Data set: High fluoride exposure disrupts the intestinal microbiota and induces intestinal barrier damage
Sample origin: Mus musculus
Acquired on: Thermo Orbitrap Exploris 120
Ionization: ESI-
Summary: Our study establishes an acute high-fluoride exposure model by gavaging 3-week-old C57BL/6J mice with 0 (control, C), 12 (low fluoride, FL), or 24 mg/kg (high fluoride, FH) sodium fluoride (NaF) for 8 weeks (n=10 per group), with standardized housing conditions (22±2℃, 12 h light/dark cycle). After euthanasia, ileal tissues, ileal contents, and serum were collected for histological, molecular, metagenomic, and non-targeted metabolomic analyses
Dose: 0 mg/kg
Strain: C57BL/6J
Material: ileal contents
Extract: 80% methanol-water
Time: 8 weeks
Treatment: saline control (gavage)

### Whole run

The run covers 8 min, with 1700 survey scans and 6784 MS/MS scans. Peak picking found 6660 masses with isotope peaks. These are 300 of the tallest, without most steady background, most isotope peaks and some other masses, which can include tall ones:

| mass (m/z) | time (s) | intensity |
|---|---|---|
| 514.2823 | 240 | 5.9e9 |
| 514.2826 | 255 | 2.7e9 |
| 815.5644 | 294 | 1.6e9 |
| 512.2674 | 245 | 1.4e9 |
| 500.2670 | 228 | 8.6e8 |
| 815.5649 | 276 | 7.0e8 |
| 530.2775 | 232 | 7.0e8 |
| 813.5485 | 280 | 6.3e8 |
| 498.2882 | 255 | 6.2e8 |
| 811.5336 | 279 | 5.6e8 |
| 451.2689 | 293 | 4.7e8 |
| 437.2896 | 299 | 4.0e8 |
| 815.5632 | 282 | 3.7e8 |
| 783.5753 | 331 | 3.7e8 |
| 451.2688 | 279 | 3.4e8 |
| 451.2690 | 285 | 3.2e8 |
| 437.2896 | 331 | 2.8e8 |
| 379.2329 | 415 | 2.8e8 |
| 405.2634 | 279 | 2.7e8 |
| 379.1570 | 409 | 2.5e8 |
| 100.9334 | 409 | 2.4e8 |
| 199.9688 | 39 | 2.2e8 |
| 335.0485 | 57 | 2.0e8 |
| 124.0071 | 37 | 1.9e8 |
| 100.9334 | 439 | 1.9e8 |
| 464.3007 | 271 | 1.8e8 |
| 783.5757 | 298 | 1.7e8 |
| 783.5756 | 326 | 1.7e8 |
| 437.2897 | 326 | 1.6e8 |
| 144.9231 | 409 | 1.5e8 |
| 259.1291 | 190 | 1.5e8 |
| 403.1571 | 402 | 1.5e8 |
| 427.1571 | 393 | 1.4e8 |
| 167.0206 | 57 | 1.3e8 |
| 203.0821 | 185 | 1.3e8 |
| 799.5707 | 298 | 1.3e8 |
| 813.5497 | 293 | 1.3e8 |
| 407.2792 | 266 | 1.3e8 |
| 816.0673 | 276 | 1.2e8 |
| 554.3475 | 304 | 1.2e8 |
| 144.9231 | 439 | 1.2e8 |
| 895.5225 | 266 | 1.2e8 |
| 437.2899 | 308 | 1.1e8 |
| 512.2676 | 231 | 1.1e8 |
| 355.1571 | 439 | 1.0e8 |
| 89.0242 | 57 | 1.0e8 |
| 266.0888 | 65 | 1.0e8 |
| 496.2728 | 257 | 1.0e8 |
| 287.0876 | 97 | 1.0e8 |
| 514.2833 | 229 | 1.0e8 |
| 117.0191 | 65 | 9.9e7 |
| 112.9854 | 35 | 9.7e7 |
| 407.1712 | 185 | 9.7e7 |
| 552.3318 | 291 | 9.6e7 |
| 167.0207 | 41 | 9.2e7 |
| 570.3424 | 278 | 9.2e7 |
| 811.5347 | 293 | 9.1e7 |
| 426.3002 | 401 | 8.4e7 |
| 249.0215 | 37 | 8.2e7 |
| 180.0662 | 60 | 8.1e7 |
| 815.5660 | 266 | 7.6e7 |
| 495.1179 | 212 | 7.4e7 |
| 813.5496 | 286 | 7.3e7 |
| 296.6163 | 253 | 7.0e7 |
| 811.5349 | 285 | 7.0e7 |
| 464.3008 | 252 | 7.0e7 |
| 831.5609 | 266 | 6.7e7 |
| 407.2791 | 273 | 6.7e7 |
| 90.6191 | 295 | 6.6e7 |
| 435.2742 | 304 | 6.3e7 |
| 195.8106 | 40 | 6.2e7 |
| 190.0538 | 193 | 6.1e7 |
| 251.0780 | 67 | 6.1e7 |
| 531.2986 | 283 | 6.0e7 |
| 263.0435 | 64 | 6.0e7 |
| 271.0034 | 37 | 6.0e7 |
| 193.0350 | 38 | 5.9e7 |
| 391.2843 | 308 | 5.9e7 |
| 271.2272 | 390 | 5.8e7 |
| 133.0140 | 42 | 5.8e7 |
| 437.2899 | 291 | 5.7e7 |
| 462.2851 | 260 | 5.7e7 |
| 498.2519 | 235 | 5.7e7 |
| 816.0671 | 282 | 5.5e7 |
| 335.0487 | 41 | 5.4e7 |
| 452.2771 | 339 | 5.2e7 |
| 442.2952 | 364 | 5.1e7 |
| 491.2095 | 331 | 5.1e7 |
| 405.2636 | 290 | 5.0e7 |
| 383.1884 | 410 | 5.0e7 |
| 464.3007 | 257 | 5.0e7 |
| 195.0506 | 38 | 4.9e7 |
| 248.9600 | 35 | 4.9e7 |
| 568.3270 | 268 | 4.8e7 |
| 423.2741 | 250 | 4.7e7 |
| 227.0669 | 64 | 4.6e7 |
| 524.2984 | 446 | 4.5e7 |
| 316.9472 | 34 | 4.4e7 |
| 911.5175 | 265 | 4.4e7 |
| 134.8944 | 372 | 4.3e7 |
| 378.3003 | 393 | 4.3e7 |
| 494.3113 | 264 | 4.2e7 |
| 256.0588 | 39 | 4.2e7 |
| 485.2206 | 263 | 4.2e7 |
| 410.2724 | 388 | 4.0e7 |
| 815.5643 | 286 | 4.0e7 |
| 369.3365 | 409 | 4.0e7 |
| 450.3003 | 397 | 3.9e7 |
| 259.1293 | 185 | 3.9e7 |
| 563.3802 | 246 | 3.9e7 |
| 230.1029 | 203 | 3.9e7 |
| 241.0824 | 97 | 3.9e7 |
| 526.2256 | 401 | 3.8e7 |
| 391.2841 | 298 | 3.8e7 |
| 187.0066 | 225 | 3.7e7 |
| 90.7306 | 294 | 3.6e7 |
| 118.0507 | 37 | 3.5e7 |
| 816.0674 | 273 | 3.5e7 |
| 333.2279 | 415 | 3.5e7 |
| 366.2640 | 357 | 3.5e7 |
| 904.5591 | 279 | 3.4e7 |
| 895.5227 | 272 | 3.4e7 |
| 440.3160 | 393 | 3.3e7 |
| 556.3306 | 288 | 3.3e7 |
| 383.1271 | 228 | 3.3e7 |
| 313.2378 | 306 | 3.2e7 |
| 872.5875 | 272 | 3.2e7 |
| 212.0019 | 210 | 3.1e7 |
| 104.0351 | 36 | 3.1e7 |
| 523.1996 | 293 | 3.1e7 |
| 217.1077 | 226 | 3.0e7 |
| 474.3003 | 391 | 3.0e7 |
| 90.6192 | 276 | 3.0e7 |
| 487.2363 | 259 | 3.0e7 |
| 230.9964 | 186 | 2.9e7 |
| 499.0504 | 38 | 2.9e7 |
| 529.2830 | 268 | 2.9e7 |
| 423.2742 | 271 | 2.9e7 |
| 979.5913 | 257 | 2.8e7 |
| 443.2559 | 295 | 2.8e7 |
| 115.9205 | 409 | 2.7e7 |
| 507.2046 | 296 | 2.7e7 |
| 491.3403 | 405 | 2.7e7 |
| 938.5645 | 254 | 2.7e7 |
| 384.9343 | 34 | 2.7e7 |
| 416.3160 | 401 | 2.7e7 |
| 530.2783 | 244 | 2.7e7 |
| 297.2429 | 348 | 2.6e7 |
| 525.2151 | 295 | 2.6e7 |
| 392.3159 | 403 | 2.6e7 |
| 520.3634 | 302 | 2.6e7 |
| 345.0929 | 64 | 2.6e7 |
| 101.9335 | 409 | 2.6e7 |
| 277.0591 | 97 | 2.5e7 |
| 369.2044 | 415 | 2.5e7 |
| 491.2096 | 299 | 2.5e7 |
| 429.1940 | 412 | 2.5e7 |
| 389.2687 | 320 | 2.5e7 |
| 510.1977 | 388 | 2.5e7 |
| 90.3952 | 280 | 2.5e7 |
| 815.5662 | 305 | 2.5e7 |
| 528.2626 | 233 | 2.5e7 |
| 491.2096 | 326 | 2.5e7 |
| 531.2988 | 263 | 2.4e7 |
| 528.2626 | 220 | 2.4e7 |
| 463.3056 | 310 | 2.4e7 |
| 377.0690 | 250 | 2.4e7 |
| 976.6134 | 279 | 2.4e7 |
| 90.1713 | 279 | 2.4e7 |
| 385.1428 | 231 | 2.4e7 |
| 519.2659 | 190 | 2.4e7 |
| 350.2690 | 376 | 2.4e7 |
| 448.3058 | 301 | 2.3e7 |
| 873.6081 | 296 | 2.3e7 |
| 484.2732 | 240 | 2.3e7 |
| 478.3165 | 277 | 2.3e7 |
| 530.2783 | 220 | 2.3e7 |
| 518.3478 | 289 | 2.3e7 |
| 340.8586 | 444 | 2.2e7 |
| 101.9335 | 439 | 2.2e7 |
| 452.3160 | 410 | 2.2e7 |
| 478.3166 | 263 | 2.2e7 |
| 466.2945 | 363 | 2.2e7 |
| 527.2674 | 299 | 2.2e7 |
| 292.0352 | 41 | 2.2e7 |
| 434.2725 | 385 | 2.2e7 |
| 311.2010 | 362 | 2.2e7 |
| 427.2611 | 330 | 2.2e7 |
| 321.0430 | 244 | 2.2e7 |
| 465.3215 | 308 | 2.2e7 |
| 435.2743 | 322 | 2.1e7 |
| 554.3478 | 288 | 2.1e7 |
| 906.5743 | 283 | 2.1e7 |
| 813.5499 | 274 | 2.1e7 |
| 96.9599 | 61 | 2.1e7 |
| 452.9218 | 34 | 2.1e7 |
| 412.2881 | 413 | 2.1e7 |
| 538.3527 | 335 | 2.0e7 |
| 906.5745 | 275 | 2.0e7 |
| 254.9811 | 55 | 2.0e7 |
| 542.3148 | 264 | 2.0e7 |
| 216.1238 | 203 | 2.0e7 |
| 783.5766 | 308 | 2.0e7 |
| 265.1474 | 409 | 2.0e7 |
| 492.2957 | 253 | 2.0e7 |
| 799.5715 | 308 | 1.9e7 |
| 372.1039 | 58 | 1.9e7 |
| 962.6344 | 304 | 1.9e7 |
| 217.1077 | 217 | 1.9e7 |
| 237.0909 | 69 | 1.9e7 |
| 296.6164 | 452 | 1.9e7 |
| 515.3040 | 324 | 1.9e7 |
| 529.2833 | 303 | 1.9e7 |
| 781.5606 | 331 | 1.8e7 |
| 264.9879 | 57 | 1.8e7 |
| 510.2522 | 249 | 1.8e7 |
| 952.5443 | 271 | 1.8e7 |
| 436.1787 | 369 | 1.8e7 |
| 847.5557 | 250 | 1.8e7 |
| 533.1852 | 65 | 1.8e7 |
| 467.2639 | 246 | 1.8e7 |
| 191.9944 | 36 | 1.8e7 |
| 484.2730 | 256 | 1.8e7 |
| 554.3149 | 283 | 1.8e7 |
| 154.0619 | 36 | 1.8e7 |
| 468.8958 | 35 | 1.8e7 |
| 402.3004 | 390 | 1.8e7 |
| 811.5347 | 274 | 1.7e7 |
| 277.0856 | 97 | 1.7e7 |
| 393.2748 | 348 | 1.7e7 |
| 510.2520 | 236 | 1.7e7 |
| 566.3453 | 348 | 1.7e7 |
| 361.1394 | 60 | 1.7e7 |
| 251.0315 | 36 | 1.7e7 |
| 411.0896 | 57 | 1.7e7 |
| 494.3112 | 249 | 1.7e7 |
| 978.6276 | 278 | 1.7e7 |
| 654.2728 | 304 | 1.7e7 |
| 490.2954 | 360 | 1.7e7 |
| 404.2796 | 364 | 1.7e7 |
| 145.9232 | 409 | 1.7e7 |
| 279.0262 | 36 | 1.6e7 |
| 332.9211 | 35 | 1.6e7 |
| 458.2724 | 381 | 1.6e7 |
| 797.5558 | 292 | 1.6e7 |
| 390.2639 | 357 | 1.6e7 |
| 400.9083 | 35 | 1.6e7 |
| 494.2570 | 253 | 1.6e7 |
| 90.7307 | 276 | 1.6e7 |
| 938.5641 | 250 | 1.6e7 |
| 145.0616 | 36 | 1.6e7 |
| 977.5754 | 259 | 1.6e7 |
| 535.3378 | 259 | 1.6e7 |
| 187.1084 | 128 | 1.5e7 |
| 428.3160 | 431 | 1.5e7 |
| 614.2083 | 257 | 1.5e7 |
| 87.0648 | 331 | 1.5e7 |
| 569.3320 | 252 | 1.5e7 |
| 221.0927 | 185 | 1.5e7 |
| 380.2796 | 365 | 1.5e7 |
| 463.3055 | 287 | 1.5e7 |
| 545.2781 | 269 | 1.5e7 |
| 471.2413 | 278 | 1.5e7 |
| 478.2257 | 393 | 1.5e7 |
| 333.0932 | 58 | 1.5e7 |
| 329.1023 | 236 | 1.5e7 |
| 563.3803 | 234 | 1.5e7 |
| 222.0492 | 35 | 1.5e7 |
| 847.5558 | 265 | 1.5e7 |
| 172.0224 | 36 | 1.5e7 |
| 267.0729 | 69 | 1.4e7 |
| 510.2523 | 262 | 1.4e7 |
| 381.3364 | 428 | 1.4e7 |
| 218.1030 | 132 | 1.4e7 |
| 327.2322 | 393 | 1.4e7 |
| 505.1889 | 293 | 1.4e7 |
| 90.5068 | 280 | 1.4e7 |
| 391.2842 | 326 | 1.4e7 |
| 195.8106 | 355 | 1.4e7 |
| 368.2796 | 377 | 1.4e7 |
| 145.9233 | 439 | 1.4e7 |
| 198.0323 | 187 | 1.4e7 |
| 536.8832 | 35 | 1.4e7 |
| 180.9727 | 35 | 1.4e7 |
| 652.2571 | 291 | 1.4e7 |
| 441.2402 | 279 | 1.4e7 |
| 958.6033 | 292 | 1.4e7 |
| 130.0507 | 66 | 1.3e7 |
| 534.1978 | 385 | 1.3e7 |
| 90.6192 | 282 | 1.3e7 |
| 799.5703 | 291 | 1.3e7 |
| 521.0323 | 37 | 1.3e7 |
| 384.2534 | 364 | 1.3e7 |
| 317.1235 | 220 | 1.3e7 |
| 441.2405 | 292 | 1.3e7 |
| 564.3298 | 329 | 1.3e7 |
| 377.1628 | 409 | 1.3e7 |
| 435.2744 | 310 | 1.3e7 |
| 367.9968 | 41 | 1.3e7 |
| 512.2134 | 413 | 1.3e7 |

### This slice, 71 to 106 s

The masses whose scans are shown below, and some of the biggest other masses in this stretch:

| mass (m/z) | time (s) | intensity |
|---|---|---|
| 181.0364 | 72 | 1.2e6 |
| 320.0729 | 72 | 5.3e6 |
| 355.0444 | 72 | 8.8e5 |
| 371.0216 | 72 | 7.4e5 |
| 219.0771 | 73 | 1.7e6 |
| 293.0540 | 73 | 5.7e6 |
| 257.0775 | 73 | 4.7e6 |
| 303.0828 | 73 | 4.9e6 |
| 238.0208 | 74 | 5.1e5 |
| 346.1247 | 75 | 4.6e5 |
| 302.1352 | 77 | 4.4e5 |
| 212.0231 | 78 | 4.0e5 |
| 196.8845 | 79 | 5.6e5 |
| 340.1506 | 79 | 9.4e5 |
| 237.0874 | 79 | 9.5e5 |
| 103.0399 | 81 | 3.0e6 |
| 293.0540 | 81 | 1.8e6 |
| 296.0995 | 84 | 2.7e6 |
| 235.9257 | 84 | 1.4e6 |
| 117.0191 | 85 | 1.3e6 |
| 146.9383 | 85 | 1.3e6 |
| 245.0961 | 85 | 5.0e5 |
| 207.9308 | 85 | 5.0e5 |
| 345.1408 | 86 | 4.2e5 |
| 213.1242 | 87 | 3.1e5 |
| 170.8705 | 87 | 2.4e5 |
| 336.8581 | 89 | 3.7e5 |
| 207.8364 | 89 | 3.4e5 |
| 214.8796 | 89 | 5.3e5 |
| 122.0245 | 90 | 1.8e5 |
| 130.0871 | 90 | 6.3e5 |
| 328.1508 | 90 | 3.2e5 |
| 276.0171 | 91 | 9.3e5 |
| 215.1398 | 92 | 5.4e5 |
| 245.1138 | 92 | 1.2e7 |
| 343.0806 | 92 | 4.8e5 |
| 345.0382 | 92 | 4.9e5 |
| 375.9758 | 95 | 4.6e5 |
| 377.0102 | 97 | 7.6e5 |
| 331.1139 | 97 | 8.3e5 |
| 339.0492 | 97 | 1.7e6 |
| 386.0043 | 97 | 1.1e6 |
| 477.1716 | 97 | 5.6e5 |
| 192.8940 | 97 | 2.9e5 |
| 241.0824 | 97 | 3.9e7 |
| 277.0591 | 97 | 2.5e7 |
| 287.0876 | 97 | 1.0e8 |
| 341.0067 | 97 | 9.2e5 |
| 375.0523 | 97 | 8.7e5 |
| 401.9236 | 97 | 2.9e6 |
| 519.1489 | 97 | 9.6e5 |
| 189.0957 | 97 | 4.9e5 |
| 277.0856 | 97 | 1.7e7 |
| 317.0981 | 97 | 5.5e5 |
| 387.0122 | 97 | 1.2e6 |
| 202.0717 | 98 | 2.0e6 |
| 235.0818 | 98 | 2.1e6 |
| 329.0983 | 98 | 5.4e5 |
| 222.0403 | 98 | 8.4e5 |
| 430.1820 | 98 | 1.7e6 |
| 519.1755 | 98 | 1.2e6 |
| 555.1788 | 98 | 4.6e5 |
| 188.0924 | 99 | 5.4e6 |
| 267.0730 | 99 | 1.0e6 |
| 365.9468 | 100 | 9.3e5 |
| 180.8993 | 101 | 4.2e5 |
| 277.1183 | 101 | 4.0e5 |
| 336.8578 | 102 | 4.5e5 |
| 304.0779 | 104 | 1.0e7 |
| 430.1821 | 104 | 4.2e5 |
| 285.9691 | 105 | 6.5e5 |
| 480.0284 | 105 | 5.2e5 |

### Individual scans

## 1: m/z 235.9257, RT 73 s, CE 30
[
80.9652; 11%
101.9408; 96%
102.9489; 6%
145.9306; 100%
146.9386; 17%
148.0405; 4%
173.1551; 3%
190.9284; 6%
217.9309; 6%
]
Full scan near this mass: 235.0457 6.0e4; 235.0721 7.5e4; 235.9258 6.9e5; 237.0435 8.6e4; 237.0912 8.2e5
Reads as inorganic or metal-containing ion.

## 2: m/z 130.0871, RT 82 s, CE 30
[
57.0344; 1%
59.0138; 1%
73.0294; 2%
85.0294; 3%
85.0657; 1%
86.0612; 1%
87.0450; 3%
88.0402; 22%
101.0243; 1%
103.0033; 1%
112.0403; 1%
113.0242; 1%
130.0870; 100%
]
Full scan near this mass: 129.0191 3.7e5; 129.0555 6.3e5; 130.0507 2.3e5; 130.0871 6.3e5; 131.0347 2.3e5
C6H12NO2-; most likely C6H13NO2 as [M-H]-. No structure assigned. Class: Carboxylic acids and derivatives.
Peaks:
130.0870 C6H12NO2- precursor
88.0402 C3H6NO2- (loss of C3H6)
87.0450 C4H7O2- (loss of C2H5N)
85.0657 C5H9O- (loss of CH3NO)
85.0294 C4H5O2- (loss of C2H7N)
73.0294 C3H5O2- (loss of C3H7N)
59.0138 C2H3O2- (loss of C4H9N)
Possible structures for C6H13NO2 [M-H]- (probability):
Leucine, CC(C)CC(N)C(=O)O, p=0.23
2-(propan-2-ylamino)propanoic acid, CC(C)NC(C)C(=O)O, p=0.06
Isoleucine, CCC(C)C(N)C(=O)O, p=0.04
other, p=0.67

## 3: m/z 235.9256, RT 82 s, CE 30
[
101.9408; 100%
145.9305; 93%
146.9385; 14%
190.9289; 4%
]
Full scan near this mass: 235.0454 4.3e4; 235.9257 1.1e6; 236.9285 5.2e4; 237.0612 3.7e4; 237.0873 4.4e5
Reads as inorganic or metal-containing ion.

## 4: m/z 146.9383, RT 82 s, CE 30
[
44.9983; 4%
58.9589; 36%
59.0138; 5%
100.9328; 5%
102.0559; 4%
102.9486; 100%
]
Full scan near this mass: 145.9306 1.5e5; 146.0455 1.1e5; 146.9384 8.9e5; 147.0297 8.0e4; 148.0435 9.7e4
Reads as iron adduct ion (FeC2H3O4-).

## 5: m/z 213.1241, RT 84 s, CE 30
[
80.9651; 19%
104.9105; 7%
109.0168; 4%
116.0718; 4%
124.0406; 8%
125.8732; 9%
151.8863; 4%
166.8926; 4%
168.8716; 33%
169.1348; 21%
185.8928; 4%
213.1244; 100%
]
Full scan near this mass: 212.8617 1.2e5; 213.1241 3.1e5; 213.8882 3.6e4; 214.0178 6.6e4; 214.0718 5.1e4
Ion formula C10H17N2O3-; adduct and structure open.

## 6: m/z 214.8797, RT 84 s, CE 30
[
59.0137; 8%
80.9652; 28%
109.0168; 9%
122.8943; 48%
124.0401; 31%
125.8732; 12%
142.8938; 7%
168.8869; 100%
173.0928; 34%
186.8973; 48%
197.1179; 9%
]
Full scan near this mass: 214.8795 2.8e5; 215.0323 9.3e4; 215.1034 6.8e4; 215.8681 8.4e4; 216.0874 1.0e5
Reads as inorganic or metal-containing ion.

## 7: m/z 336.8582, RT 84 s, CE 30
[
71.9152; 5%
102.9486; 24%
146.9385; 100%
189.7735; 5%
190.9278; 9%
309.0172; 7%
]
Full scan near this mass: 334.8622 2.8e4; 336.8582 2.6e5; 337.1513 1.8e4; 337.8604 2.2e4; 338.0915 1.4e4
Reads as inorganic or metal-containing ion.

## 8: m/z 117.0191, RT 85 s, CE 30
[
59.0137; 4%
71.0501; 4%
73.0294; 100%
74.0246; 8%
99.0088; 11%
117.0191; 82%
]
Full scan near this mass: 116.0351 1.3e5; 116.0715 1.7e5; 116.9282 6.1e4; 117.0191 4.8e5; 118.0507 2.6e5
Ion formula C4H5O4-; adduct and structure open.
Peaks:
117.0191 C4H5O4- precursor
99.0088 C4H3O3- (loss of H2O)
73.0294 C3H5O2- (loss of CO2)
59.0137 C2H3O2- (loss of C2H2O2)

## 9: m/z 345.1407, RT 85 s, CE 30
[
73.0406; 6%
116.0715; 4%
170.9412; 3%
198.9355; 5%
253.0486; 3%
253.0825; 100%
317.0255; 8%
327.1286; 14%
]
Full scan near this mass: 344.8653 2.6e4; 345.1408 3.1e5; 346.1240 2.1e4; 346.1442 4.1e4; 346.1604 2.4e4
Best ion formula, uncertain: C13H21N4O7-.
Peaks:
253.0825 C11H13N2O5- (loss of C2H8N2O2)
116.0715 C5H10NO2-
73.0406 C2H5N2O-

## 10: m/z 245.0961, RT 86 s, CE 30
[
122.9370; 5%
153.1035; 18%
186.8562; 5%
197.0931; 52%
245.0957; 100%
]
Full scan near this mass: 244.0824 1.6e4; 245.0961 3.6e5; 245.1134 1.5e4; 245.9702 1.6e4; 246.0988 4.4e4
C10H17N2O3S-; most likely C10H18N2O3S as [M-H]-. No structure assigned. Class: Carboxylic acids and derivatives.
Peaks:
245.0957 C10H17N2O3S- precursor
197.0931 C9H13N2O3- (loss of CH4S)
153.1035 C8H13N2O- (loss of C2H4O2S)
Possible structures for C10H18N2O3S [M-H]- (probability):
Prolyl-Methionine, CSCCC(NC(=O)C1CCCN1)C(=O)O, p=0.43
other, p=0.57

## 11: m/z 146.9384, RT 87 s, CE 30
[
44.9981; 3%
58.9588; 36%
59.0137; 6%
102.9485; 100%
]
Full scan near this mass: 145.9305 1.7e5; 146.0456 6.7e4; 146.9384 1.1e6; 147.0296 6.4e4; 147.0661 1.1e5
Reads as iron adduct ion (FeC2H3O4-).

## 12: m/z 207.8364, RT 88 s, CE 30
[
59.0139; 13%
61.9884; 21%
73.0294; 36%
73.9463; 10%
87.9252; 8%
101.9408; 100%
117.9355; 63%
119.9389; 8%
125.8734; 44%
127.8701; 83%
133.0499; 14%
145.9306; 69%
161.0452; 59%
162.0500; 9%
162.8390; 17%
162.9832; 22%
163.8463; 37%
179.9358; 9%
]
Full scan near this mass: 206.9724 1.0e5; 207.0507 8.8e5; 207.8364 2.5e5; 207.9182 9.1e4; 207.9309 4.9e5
Reads as inorganic or metal-containing ion. The spectrum may be mixed.

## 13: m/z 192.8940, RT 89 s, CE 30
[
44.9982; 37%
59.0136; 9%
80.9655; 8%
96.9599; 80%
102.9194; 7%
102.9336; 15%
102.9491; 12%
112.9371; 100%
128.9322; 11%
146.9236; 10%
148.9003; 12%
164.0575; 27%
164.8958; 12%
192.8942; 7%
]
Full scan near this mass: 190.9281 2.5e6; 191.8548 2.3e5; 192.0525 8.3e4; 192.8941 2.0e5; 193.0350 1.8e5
Reads as inorganic or metal-containing ion. The spectrum may be mixed.

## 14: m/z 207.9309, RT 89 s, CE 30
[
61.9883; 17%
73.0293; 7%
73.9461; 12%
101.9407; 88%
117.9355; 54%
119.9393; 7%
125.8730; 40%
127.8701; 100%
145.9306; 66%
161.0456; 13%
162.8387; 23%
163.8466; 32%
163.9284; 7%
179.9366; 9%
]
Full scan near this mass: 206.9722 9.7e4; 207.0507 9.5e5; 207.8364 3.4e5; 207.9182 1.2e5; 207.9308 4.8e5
Reads as inorganic or metal-containing ion. The spectrum may be mixed.

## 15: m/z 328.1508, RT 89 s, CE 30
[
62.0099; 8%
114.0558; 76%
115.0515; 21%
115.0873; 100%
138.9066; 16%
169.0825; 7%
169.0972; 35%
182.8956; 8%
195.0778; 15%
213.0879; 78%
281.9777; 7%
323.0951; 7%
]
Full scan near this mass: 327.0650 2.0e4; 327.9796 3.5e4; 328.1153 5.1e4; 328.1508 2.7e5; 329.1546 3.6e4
Best ion formula, uncertain: C14H22N3O6-.
Peaks:
213.0879 C9H13N2O4- (loss of C5H9NO2)
195.0778 C9H11N2O3- (loss of C5H11NO3)
169.0972 C8H13N2O2- (loss of C6H9NO4)
169.0825 C4H13N2O5- (loss of C10H9NO)
115.0873 C5H11N2O-
115.0515 C4H7N2O2-
114.0558 C5H8NO2-
Possible structures for C14H23N3O6 [M-H]- (probability):
Val-Asp-Pro, CC(C)C(N)C(=O)NC(CC(=O)O)C(=O)N1CCCC1C(=O)O, p=0.16
Asp-Val-Pro, CC(C)C(NC(=O)C(N)CC(=O)O)C(=O)N1CCCC1C(=O)O, p=0.12
CCCC(N)C(=O)NC(CC(=O)O)C(=O)N1CCCC1C(=O)O (in silico), p=0.03
other, p=0.69

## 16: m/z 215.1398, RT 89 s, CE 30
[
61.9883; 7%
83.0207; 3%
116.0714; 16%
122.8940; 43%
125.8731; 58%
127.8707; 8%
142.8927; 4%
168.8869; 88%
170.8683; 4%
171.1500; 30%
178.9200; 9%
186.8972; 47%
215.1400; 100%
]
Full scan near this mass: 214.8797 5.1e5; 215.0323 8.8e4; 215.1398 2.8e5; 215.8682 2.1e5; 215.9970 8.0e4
Ion formula C10H19N2O3-; adduct and structure open. Some main peaks are unassigned, so the spectrum may be mixed. The spectrum may be mixed.

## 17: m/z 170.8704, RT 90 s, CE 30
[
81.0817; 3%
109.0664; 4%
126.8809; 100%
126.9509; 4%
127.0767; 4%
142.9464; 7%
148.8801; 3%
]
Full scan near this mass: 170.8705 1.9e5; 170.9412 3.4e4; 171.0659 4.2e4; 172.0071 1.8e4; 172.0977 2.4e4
Reads as inorganic or metal-containing ion.

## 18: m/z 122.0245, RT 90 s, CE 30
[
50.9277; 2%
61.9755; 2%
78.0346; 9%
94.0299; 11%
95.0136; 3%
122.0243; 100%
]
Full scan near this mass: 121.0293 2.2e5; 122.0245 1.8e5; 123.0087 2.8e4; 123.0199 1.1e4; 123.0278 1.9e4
C6H4NO2-; most likely C6H5NO2 as [M-H]-. No structure assigned. Class: Pyridines and derivatives.
Peaks:
122.0243 C6H4NO2- precursor
95.0136 C5H3O2- (loss of HCN)
94.0299 C5H4NO- (loss of CO)
78.0346 C5H4N- (loss of CO2)
Possible structures for C6H5NO2 [M-H]- (probability):
Isonicotinic acid, O=C(O)c1ccncc1, p=0.41
nicotinic acid, O=C(O)c1cccnc1, p=0.04
2-(furan-3-yl)-2-hydroxyacetonitrile, N#CC(O)c1ccoc1, p=0.03
other, p=0.52

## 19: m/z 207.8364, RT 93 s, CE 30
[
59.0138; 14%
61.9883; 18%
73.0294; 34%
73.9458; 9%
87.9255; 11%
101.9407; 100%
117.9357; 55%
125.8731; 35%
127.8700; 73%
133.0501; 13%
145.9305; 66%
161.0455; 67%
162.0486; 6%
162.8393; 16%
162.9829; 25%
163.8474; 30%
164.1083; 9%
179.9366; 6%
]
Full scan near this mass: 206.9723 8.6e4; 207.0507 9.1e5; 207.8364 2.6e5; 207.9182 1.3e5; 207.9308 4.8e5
Reads as inorganic or metal-containing ion. The spectrum may be mixed.

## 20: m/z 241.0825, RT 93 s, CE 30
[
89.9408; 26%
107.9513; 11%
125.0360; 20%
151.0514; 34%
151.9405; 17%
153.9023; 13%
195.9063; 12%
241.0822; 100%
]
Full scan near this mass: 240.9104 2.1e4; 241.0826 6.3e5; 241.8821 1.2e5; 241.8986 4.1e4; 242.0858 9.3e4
[M-H]- of C10H14N2O5; best candidate, uncertain: Thymidine, Cc1cn(C2CC(O)C(CO)O2)c(=O)[nH]c1=O.

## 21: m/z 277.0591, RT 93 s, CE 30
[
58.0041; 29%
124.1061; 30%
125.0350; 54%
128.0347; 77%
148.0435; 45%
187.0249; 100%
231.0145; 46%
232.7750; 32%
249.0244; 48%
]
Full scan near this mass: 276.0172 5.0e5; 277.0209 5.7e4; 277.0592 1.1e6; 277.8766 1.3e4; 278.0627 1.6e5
Appears at about the same time as scan 20, and the two masses fit one molecule, C10H14N2O5, as [M-H]- there and [M+Cl]- here. [M+Cl]- of C10H14N2O5; best candidate, uncertain: Thymidine, Cc1cn(C2CC(O)C(CO)O2)c(=O)[nH]c1=O. Class: Pyrimidine nucleosides. This ion alone may not settle the call.
Peaks:
128.0347 C5H6NO3- (loss of C5H8ClNO2)
125.0350 C5H5N2O2- (loss of C5H9ClO3)

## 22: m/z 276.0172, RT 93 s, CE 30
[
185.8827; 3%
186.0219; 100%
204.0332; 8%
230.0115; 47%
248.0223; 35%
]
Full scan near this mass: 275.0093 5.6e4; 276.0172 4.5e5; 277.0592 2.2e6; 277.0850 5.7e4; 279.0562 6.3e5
Best ion formula, uncertain: C9H10NO7S-.
Peaks:
248.0223 C8H10NO6S- (loss of CO)
230.0115 C8H8NO5S- (loss of CH2O2)
204.0332 C7H10NO4S- (loss of C2O3)
186.0219 C7H8NO3S- (loss of C2H2O4)

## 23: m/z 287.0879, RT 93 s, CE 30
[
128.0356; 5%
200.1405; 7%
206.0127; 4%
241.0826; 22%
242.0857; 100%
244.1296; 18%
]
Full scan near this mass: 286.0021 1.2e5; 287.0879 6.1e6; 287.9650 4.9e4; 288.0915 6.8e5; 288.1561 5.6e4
Comes out with scan 20, and together they fit one molecule, C10H14N2O5, as [M-H]- there and [M+HCOO]- here. So this ion is probably C11H15N2O7-.

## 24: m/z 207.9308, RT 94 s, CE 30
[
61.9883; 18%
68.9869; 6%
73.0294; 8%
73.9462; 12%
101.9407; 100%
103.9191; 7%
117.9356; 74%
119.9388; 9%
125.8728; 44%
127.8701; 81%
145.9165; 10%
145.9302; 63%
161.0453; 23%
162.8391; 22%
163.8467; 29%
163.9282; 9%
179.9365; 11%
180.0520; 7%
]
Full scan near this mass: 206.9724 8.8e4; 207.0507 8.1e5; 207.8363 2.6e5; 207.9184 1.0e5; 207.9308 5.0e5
Reads as inorganic or metal-containing ion.

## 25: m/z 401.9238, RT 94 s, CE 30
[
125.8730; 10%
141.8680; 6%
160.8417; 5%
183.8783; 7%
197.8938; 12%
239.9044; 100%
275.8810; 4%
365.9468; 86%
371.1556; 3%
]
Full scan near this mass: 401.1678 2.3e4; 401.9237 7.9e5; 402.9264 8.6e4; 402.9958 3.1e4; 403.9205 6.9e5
Reads as inorganic or metal-containing ion.

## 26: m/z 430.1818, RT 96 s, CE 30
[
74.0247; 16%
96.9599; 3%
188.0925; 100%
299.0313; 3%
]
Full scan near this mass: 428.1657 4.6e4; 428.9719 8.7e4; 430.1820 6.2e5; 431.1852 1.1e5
Formula candidates: C18H28N3O9- 0.45.

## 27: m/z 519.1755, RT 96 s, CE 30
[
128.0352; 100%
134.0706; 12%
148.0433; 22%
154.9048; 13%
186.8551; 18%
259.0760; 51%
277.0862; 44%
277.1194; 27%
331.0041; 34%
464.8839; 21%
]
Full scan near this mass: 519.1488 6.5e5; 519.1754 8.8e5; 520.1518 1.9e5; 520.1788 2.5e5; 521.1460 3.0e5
Formula candidates: C28H27N2O8- 0.18; C20H31N4O10S- 0.09.

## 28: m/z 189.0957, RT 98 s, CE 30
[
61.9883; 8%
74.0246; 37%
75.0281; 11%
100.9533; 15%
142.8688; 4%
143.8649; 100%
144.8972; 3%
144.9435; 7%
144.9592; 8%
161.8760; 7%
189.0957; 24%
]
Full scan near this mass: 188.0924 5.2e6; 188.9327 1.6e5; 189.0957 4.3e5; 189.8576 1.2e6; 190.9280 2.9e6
Ion formula C8H14NO4-; adduct and structure open. What was isolated is the M+1 isotope of that ion. The spectrum may be mixed.

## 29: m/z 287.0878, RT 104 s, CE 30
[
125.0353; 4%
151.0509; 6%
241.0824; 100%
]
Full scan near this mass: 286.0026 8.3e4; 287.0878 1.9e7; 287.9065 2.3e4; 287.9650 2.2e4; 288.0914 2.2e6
Elutes with scan 20, and the two masses fit one molecule, C10H14N2O5, as [M-H]- there and [M+HCOO]- here. That would make the ion C11H15N2O7-.
Peaks:
241.0824 C10H13N2O5- (loss of CH2O2)
151.0509 C7H7N2O2- (loss of C4H8O5)

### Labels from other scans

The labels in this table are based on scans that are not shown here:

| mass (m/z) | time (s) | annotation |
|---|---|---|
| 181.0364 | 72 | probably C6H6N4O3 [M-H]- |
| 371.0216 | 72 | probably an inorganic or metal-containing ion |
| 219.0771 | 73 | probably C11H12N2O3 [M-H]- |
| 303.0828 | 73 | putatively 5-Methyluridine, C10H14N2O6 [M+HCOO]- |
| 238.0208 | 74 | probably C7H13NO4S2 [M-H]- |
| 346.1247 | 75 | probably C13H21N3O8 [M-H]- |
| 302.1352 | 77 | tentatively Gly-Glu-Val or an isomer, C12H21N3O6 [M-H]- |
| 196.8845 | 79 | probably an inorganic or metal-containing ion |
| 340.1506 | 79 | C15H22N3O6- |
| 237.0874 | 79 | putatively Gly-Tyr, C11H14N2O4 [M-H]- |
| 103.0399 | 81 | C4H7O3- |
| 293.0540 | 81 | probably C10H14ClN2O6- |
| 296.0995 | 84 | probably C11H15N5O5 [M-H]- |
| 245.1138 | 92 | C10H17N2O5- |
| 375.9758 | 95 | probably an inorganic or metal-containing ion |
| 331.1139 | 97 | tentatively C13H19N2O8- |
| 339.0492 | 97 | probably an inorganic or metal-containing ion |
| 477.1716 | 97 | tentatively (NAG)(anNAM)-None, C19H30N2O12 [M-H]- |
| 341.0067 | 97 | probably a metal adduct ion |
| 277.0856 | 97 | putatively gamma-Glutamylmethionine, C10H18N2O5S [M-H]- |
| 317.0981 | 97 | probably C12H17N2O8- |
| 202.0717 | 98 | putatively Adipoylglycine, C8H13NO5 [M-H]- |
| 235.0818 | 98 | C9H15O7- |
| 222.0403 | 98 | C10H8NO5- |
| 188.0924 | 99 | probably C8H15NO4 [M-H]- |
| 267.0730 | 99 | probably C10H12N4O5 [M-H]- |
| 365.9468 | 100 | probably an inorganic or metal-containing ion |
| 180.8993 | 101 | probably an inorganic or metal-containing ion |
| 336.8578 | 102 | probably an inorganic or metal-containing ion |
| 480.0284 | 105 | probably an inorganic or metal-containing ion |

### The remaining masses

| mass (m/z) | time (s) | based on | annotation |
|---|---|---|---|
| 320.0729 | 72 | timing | probably [M+NO3]- of the molecule that gives 303.0828 (putatively 5-Methyluridine) |
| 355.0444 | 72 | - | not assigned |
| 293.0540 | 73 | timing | probably [M+Cl]- of the molecule that gives 303.0828 (putatively 5-Methyluridine) |
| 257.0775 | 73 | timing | probably [M-H]- of the molecule that gives 303.0828 (putatively 5-Methyluridine) |
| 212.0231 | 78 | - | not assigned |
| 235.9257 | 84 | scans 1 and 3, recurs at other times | probably an inorganic or metal-containing ion (perhaps background, or a peak's tail) |
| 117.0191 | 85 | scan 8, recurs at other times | C4H5O4- (perhaps background, or a peak's tail) |
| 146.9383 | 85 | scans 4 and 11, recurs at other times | probably an iron adduct ion (perhaps background, or a peak's tail) |
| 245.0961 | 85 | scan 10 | probably C10H18N2O3S [M-H]- |
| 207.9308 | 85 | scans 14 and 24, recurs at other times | probably an inorganic or metal-containing ion (perhaps background, or a peak's tail) |
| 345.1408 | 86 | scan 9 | tentatively C13H21N4O7- |
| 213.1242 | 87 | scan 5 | probably C10H17N2O3- |
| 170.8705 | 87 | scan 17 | probably an inorganic or metal-containing ion |
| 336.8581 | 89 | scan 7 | probably an inorganic or metal-containing ion |
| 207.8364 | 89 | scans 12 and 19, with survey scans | probably an isotope peak of 205.8394 |
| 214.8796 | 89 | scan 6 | probably an inorganic or metal-containing ion |
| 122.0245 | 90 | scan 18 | probably C6H5NO2 [M-H]- |
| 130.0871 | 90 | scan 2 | probably C6H13NO2 [M-H]- |
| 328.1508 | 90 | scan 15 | tentatively C14H22N3O6- |
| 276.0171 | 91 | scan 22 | tentatively C9H10NO7S- |
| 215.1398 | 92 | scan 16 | probably C10H19N2O3- (the spectrum may be mixed) |
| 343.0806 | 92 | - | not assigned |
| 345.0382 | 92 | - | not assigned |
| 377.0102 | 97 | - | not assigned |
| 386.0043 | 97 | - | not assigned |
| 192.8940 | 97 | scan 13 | probably an inorganic or metal-containing ion |
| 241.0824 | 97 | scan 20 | tentatively Thymidine, C10H14N2O5 [M-H]- |
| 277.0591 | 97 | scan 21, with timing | probably [M+Cl]- of the molecule that gives 241.0824 (tentatively Thymidine) |
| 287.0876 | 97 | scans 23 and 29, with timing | probably [M+HCOO]- of the molecule that gives 241.0824 (tentatively Thymidine) |
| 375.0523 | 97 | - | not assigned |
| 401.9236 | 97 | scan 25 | probably an inorganic or metal-containing ion |
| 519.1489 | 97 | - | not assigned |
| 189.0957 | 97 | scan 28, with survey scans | probably an isotope peak of 188.0924 |
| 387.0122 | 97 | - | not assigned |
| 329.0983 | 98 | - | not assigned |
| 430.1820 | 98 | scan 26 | not assigned |
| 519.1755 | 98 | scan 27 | not assigned |
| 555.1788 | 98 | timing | probably [2M-H]- of the molecule that gives 277.0856 (putatively gamma-Glutamylmethionine) |
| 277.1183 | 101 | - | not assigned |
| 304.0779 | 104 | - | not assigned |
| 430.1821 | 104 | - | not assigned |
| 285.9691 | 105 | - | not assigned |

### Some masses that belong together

- At 73 s, 4 masses probably come from one molecule, putatively 5-Methyluridine (C10H14N2O6): 303.0828 [M+HCOO]-, 257.0775 [M-H]-, 293.0540 [M+Cl]- and 320.0729 [M+NO3]-.
- At 97 s, 3 masses probably come from one molecule, tentatively Thymidine (C10H14N2O5): 241.0824 [M-H]-, 287.0876 [M+HCOO]- and 277.0591 [M+Cl]-.
- At 97 s, 2 masses probably come from one molecule, putatively gamma-Glutamylmethionine (C10H18N2O5S): 277.0856 [M-H]- and 555.1788 [2M-H]-.